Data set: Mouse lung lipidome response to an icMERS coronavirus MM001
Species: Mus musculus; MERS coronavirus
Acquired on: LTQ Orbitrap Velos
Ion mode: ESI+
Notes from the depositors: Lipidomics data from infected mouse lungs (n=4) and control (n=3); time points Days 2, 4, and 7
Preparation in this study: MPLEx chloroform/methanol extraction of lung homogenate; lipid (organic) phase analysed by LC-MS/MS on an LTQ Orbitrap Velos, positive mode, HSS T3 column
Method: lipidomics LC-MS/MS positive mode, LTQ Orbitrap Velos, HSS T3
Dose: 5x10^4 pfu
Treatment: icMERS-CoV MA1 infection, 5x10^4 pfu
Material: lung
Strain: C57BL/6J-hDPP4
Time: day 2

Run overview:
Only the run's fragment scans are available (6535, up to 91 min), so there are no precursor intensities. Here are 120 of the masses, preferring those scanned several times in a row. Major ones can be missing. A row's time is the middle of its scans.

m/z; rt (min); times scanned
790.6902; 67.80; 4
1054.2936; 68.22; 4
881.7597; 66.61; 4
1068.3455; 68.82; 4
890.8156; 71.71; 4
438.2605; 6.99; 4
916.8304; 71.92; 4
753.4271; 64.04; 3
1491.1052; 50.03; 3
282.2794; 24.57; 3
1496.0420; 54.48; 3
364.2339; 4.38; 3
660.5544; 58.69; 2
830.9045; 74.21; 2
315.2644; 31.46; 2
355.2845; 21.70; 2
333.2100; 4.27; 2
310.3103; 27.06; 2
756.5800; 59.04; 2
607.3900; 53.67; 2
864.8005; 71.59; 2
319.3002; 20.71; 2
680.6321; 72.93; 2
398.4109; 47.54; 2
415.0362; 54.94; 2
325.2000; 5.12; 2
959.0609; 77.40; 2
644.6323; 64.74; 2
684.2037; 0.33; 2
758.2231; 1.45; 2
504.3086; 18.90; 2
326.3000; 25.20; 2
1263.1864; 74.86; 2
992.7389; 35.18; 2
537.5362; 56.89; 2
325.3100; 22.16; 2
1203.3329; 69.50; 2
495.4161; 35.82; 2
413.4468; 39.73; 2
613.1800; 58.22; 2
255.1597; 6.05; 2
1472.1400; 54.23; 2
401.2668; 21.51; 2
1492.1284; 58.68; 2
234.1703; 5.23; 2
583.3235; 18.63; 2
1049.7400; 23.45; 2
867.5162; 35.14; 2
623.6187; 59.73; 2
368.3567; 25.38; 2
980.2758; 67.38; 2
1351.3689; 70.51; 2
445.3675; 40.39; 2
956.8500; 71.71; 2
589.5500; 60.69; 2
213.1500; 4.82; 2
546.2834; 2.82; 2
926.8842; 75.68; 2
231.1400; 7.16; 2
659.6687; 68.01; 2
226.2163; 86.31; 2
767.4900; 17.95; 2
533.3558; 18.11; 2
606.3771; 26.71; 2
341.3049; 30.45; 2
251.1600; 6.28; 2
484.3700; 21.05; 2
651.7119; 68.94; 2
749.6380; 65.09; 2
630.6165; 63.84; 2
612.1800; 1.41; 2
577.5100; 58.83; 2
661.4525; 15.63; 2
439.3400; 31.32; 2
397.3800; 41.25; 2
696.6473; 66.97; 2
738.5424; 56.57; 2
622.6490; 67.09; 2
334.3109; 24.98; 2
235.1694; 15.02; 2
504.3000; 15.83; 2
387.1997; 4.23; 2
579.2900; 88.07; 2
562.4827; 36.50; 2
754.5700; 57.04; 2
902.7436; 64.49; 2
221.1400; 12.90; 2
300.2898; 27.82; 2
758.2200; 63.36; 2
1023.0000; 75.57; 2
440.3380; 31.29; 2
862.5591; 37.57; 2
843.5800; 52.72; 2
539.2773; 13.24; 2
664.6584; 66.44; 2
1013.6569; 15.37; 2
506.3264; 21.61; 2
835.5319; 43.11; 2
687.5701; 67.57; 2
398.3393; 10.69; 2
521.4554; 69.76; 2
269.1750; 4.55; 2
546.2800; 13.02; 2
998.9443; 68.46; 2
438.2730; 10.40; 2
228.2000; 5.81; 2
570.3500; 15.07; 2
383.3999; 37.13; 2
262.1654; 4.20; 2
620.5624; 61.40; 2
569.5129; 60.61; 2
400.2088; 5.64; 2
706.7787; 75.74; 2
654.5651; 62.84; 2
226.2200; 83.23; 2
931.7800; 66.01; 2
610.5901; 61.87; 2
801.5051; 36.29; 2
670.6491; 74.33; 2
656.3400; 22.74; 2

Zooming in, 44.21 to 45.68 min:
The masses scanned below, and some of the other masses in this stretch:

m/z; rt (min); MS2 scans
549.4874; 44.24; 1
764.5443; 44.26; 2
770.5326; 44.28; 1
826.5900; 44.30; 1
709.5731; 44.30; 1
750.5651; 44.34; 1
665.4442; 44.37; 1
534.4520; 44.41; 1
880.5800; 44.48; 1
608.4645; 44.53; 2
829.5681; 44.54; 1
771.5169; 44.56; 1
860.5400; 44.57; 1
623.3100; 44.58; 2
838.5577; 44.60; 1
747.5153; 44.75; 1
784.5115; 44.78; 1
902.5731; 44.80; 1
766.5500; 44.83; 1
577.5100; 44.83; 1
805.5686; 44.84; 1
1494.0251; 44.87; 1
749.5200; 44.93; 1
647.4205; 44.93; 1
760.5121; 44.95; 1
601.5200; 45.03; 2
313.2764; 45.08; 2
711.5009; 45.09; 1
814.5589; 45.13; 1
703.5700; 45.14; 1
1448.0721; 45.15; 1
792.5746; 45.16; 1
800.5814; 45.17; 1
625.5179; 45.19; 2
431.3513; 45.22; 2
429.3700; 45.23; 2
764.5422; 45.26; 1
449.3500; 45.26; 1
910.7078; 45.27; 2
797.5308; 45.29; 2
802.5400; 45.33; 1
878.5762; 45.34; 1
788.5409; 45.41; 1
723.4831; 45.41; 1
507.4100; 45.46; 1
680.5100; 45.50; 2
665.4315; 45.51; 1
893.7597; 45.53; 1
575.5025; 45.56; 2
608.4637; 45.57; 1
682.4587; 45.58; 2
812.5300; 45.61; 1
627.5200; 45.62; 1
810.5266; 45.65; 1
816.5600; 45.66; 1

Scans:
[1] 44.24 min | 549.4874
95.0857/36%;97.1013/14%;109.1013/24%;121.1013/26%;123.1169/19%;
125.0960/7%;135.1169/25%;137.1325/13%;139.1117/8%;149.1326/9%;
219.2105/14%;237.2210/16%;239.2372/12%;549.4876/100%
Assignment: Ion C35H65O4+, likely [M+H-H2O]+ of C35H66O5; structure open. Confidence 0.91.
Peaks: m/z 95.0857 C7H11+; m/z 97.1013 C7H13+; m/z 109.1013 C8H13+; m/z 121.1013 C9H13+; m/z 123.1169 C9H15+; m/z 125.0960 C8H13O+; m/z 135.1169 C10H15+; m/z 137.1325 C10H17+; m/z 139.1117 C9H15O+; m/z 149.1326 C11H17+; m/z 219.2105 C16H27+; m/z 237.2210 C16H29O+; m/z 239.2372 C16H31O+; m/z 549.4876 C35H65O4+ precursor

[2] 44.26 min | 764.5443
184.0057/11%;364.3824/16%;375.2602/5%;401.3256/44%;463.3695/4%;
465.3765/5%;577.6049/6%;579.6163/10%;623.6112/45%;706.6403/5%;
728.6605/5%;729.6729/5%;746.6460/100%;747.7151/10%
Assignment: Ion formula probably C40H79NO10P+. Much of the strong signal is not assigned to this ion.

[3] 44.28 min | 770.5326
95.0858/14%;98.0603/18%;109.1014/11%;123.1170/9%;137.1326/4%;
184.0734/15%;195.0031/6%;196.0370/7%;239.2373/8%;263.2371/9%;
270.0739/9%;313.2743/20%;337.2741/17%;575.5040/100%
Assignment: Probably PS O-36:4, C42H76NO9P, as [M+H]+. Confidence 0.74.
Peaks: m/z 95.0858 C7H11+; m/z 98.0603 C5H8NO+; m/z 109.1014 C8H13+; m/z 123.1170 C9H15+; m/z 184.0734 C5H15NO4P+; m/z 196.0370 C5H11NO5P+; m/z 239.2373 C16H31O+; m/z 263.2371 C18H31O+; m/z 270.0739 C8H17NO7P+; m/z 313.2743 C19H37O3+; m/z 337.2741 C21H37O3+; m/z 575.5040 C37H67O4+

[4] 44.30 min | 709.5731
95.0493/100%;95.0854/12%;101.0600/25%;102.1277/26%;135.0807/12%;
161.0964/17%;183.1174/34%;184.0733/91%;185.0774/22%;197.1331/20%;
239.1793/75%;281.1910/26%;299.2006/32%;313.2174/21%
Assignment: Low-mass fragments fit 102.1277 C6H16N+, 95.0854 C7H11+. Formula: undetermined. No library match.

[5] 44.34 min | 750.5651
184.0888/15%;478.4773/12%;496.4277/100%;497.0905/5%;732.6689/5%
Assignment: Ranked ion formulas (unconfirmed): C40H81NO9P+ 0.48. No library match.

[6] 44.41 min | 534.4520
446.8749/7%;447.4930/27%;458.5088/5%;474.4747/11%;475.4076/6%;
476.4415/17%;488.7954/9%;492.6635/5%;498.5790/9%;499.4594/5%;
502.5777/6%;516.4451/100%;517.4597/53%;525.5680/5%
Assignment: Ion formula probably C33H60NO4+.

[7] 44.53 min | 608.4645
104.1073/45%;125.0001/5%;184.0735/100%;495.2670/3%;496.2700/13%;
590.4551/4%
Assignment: Fragments are those of a lysophosphatidylcholine. Mass fits LPC 24:0, C32H66NO7P, as [M+H]+. The spectrum gives chain length, not branching or attachment site.
Peaks: m/z 104.1073 C5H14NO+; m/z 125.0001 C2H6O4P+; m/z 184.0735 C5H15NO4P+; m/z 590.4551 C32H65NO6P+ loss of H2O

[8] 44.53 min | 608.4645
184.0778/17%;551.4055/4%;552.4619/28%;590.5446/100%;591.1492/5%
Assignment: Ion formula C32H67NO7P+; adduct and structure open. This scan alone may not settle the call. Much of the strong signal is not assigned to this ion.

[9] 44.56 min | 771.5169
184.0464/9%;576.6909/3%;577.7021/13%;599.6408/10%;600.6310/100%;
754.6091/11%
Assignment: Ion formula probably C42H76O10P+. This scan alone may not settle the call. Much of the strong signal is not assigned to this ion.

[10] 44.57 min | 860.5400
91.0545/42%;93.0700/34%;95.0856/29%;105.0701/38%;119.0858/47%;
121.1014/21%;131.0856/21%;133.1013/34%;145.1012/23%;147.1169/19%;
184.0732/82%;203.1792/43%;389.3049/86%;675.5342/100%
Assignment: [M+H]+ of PS 42:8, C48H78NO10P (rule-based lipid annotation).
Peaks: m/z 91.0545 C7H7+; m/z 93.0700 C7H9+; m/z 95.0856 C7H11+; m/z 105.0701 C8H9+; m/z 119.0858 C9H11+; m/z 121.1014 C9H13+; m/z 131.0856 C10H11+; m/z 133.1013 C10H13+; m/z 145.1012 C11H13+; m/z 147.1169 C11H15+; m/z 203.1792 C15H23+; m/z 389.3049 C25H41O3+

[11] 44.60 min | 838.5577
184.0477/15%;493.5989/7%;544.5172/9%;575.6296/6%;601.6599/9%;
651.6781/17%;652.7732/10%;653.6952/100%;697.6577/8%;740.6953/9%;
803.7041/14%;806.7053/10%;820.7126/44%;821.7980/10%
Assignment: Ion formula probably C46H81NO10P+. This scan alone may not settle the call. Much of the strong signal is not assigned to this ion.

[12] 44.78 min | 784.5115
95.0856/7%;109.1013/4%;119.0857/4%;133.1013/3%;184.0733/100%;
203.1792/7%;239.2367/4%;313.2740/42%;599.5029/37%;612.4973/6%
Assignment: Lipid: PS 36:4 (C42H74NO10P, [M+H]+).
Peaks: m/z 95.0856 C7H11+; m/z 119.0857 C9H11+; m/z 203.1792 C15H23+; m/z 239.2367 C16H31O+; m/z 313.2740 C19H37O3+; m/z 599.5029 C39H67O4+

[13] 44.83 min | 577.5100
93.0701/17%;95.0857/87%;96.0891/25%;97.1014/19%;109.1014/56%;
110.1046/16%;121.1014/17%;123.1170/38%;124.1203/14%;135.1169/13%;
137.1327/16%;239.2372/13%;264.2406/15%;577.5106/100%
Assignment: Low-mass fragments fit 137.1327 C10H17+, 135.1169 C10H15+, 123.1170 C9H15+, 121.1014 C9H13+, 109.1014 C8H13+, 97.1014 C7H13+, 95.0857 C7H11+, 93.0701 C7H9+. Ranked ion formulas (unconfirmed): C37H70O2P+ 0.74. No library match.

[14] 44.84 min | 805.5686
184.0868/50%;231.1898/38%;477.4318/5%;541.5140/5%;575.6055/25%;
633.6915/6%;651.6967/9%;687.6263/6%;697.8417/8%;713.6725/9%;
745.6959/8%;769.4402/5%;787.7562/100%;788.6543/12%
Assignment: Ion formula probably C42H82N2O10P+. Much of the strong signal is not assigned to this ion.

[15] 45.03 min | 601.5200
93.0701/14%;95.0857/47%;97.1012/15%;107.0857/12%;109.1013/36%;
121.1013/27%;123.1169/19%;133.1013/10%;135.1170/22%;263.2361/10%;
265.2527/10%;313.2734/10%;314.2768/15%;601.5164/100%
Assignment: Ion C39H69O4+, likely [M+H-H2O]+ of C39H70O5; structure open. Confidence 0.82.
Peaks: m/z 93.0701 C7H9+; m/z 95.0857 C7H11+; m/z 97.1012 C7H13+; m/z 107.0857 C8H11+; m/z 109.1013 C8H13+; m/z 121.1013 C9H13+; m/z 123.1169 C9H15+; m/z 133.1013 C10H13+; m/z 135.1170 C10H15+; m/z 263.2361 C18H31O+; m/z 265.2527 C18H33O+; m/z 313.2734 C19H37O3+; m/z 601.5164 C39H69O4+ precursor

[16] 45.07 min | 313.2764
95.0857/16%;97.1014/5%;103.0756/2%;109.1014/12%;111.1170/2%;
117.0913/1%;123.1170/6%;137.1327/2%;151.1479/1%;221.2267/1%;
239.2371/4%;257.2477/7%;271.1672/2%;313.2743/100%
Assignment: Probably MG 16:0, C19H38O4, as [M+H-H2O]+. Confidence 0.74.
Peaks: m/z 95.0857 C7H11+; m/z 97.1014 C7H13+; m/z 103.0756 C5H11O2+; m/z 109.1014 C8H13+; m/z 111.1170 C8H15+; m/z 117.0913 C6H13O2+; m/z 123.1170 C9H15+; m/z 137.1327 C10H17+; m/z 151.1479 C11H19+; m/z 221.2267 C16H29+ loss of C3H8O3; m/z 239.2371 C16H31O+ loss of C3H6O2; m/z 257.2477 C16H33O2+ loss of C3H4O; m/z 313.2743 C19H37O3+ precursor

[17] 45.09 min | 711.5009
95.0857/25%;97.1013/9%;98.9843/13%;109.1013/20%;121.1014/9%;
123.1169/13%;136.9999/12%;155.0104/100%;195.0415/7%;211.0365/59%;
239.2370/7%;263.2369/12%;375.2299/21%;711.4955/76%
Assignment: Low-mass fragments fit 123.1169 C9H15+, 121.1014 C9H13+, 109.1013 C8H13+, 97.1013 C7H13+, 95.0857 C7H11+. Formula: undetermined. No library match.

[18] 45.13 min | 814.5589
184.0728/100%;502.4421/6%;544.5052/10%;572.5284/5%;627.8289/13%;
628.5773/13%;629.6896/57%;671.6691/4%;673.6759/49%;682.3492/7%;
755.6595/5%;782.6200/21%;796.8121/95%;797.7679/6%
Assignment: Ion formula probably C44H81NO10P+. Much of the strong signal is not assigned to this ion.

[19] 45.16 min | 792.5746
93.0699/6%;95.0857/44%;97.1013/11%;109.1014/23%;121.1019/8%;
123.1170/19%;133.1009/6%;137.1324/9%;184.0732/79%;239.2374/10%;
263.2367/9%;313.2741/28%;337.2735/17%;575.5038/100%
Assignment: Low-mass fragments fit 137.1324 C10H17+, 123.1170 C9H15+, 121.1019 C9H13+, 109.1014 C8H13+, 97.1013 C7H13+, 95.0857 C7H11+, 93.0699 C7H9+. Formula: undetermined. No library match.

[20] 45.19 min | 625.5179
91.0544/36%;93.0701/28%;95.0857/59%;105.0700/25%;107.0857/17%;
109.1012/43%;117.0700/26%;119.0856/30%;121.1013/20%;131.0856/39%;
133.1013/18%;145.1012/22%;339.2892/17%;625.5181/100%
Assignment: Ion C41H69O4+, likely [M+H-H2O]+ of C41H70O5; structure open. Confidence 0.98. Likely class: Glycerolipids.
Peaks: m/z 91.0544 C7H7+; m/z 93.0701 C7H9+; m/z 95.0857 C7H11+; m/z 105.0700 C8H9+; m/z 107.0857 C8H11+; m/z 109.1012 C8H13+; m/z 117.0700 C9H9+; m/z 119.0856 C9H11+; m/z 121.1013 C9H13+; m/z 131.0856 C10H11+; m/z 133.1013 C10H13+; m/z 145.1012 C11H13+; m/z 339.2892 C21H39O3+; m/z 625.5181 C41H69O4+ precursor

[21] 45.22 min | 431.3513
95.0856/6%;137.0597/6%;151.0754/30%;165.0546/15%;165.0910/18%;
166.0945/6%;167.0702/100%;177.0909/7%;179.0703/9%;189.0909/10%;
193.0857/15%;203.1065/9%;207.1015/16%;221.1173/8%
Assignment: Ion formula probably C28H47O3+. Confidence 0.72.
Peaks: m/z 95.0856 C7H11+; m/z 137.0597 C8H9O2+; m/z 151.0754 C9H11O2+; m/z 165.0546 C9H9O3+; m/z 165.0910 C10H13O2+; m/z 167.0702 C9H11O3+; m/z 177.0909 C11H13O2+; m/z 179.0703 C10H11O3+; m/z 189.0909 C12H13O2+; m/z 193.0857 C11H13O3+; m/z 203.1065 C13H15O2+; m/z 207.1015 C12H15O3+; m/z 221.1173 C13H17O3+

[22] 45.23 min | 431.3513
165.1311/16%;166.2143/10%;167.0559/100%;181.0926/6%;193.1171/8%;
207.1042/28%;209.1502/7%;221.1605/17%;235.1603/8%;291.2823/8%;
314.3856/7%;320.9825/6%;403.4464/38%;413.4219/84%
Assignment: Ion formula probably C28H47O3+. This scan alone may not settle the call. Much of the strong signal is not assigned to this ion.

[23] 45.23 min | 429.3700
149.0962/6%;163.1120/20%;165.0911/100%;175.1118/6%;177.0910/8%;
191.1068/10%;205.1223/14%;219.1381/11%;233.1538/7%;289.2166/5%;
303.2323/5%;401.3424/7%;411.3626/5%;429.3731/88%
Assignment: Ion formula C29H49O2+; adduct and structure open. Confidence 0.99.
Chance of each structure for C29H48O2 [M+H]+: Cc1c(C)c2c(c(C)c1O)C=CC(C)(CCCC(C)CCCC(C)CCCC(C)C)O2: 0.27; C=C(C)C(CCC(C)CCCC(C)C)CCC1(C)CCc2c(C)c(O)c(C)c(C)c2O1: 0.04; other: 0.69
Peaks: m/z 149.0962 C10H13O+; m/z 163.1120 C11H15O+; m/z 165.0911 C10H13O2+; m/z 175.1118 C12H15O+; m/z 177.0910 C11H13O2+; m/z 191.1068 C12H15O2+; m/z 205.1223 C13H17O2+; m/z 219.1381 C14H19O2+; m/z 233.1538 C15H21O2+; m/z 289.2166 C19H29O2+; m/z 303.2323 C20H31O2+; m/z 401.3424 C27H45O2+ loss of C2H4; m/z 411.3626 C29H47O+ loss of H2O; m/z 429.3731 C29H49O2+ precursor

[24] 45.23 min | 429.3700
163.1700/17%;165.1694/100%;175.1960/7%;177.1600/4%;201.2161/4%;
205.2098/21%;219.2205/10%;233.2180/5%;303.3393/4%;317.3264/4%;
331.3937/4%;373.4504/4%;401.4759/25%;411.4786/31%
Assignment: Ion formula C29H49O2+; adduct and structure open. This scan alone may not settle the call. Much of the strong signal is not assigned to this ion.

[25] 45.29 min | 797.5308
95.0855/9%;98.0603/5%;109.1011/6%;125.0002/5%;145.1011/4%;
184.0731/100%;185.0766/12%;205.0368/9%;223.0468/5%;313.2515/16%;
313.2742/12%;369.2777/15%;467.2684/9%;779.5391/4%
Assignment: Low-mass fragments fit 109.1011 C8H13+, 95.0855 C7H11+. Formula: undetermined. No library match.

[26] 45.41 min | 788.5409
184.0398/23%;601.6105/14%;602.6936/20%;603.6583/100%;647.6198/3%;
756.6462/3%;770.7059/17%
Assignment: Ion formula probably C42H79NO10P+. Much of the strong signal is not assigned to this ion.

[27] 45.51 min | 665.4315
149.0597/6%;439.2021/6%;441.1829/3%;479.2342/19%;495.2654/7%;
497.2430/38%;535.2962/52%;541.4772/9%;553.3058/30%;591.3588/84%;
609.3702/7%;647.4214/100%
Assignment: Losses from the precursor: H2O to 647.4214. Ranked ion formulas (unconfirmed): C43H57N2O4+ 0.64. If right, neutral C43H56N2O4, [M+H]+. Assuming C43H57N2O4+: peaks explained: 647.4214 C43H55N2O3+, 609.3702 C39H49N2O4+, 591.3588 C39H47N2O3+, 553.3058 C35H41N2O4+, 535.2962 C35H39N2O3+, 497.2430 C31H33N2O4+, 495.2654 C32H35N2O3+, 479.2342 C31H31N2O3+, 439.2021 C28H27N2O3+, 149.0597 C9H9O2+. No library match.

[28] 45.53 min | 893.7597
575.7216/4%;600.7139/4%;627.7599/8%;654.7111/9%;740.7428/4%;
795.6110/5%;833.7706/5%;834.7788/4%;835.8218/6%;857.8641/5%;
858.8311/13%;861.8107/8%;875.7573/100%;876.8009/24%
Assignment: Ion formula probably C58H101O6+.

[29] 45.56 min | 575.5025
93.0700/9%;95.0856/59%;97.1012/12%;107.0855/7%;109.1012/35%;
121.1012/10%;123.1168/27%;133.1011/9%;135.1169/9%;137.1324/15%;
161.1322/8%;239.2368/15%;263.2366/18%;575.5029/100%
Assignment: Ion C37H67O4+, likely [M+H-H2O]+ of C37H68O5; structure open. Confidence 0.95. Likely class: Glycerolipids.
Peaks: m/z 93.0700 C7H9+; m/z 95.0856 C7H11+; m/z 97.1012 C7H13+; m/z 107.0855 C8H11+; m/z 109.1012 C8H13+; m/z 121.1012 C9H13+; m/z 123.1168 C9H15+; m/z 133.1011 C10H13+; m/z 135.1169 C10H15+; m/z 137.1324 C10H17+; m/z 161.1322 C12H17+; m/z 239.2368 C16H31O+; m/z 263.2366 C18H31O+; m/z 575.5029 C37H67O4+ precursor

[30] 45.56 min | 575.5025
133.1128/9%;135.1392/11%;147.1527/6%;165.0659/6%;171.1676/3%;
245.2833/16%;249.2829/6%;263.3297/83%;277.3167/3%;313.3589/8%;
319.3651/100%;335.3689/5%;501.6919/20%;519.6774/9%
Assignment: Ion formula C37H67O4+; adduct and structure open. This scan alone may not settle the call.

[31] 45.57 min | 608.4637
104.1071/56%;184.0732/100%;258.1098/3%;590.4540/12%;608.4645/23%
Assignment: Lipid: LPC 24:0 (C32H66NO7P, [M+H]+).
Peaks: m/z 104.1071 C5H14NO+; m/z 184.0732 C5H15NO4P+; m/z 590.4540 C32H65NO6P+ loss of H2O; m/z 608.4645 C32H67NO7P+ precursor

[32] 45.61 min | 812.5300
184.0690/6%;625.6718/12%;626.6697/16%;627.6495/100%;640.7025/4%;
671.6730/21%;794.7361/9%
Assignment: Ion formula probably C44H77NO10P+. What was isolated is the M+2 isotope of that ion.

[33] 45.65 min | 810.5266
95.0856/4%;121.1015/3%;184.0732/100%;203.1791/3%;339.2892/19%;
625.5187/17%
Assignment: Ion C44H77NO10P+, likely [M+H]+ of C44H76NO10P; structure open. Confidence 1.00. Likely class: Glycerophospholipids.
Peaks: m/z 95.0856 C7H11+; m/z 184.0732 C5H15NO4P+; m/z 339.2892 C21H39O3+

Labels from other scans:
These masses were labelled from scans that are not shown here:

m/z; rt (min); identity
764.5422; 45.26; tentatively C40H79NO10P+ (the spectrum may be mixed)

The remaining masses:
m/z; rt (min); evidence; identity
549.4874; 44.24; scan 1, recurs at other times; probably C35H66O5 [M+H-H2O]+ (perhaps background, or a peak's tail)
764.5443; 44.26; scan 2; tentatively C40H79NO10P+ (the spectrum may be mixed)
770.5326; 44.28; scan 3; likely PS O-36:4, C42H76NO9P [M+H]+
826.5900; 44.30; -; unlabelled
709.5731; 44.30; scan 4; unlabelled
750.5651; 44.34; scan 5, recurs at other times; unlabelled (perhaps background, or a peak's tail)
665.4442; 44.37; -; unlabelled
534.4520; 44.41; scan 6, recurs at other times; tentatively C33H60NO4+ (perhaps background, or a peak's tail)
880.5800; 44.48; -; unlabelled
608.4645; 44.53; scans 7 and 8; LPC 24:0, C32H66NO7P [M+H]+
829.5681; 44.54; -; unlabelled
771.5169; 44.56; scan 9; tentatively C42H76O10P+ (the spectrum may be mixed)
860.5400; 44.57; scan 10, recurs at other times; PS 42:8, C48H78NO10P [M+H]+ (perhaps background, or a peak's tail)
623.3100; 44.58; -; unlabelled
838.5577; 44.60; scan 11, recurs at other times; tentatively C46H81NO10P+ (the spectrum may be mixed) (perhaps background, or a peak's tail)
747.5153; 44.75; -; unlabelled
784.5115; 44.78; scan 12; PS 36:4, C42H74NO10P [M+H]+
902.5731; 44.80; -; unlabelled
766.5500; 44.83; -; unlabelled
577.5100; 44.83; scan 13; unlabelled
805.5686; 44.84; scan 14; tentatively C42H82N2O10P+ (the spectrum may be mixed)
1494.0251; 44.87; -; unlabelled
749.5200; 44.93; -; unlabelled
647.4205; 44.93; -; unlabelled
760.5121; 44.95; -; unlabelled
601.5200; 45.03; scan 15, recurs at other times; probably C39H70O5 [M+H-H2O]+ (perhaps background, or a peak's tail)
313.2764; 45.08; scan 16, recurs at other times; likely MG 16:0, C19H38O4 [M+H-H2O]+ (perhaps background, or a peak's tail)
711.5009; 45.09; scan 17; unlabelled
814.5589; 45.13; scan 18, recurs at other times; tentatively C44H81NO10P+ (the spectrum may be mixed) (perhaps background, or a peak's tail)
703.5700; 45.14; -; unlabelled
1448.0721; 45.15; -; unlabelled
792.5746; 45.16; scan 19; unlabelled
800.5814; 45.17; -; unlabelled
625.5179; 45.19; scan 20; probably C41H70O5 [M+H-H2O]+
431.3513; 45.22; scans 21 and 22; tentatively C28H47O3+
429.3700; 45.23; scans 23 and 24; C29H49O2+
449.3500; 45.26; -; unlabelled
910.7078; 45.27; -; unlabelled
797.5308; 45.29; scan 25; unlabelled
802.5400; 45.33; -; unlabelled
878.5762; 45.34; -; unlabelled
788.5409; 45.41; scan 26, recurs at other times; tentatively C42H79NO10P+ (the spectrum may be mixed) (perhaps background, or a peak's tail)
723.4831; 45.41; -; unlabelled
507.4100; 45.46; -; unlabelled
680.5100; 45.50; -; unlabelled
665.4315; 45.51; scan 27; unlabelled
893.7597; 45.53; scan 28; tentatively C58H101O6+
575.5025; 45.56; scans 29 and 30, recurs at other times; probably C37H68O5 [M+H-H2O]+ (perhaps background, or a peak's tail)
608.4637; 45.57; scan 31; LPC 24:0, C32H66NO7P [M+H]+
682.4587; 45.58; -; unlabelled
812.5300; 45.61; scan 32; perhaps an isotope peak of C44H77NO10P+
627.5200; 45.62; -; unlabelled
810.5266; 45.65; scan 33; probably C44H76NO10P [M+H]+
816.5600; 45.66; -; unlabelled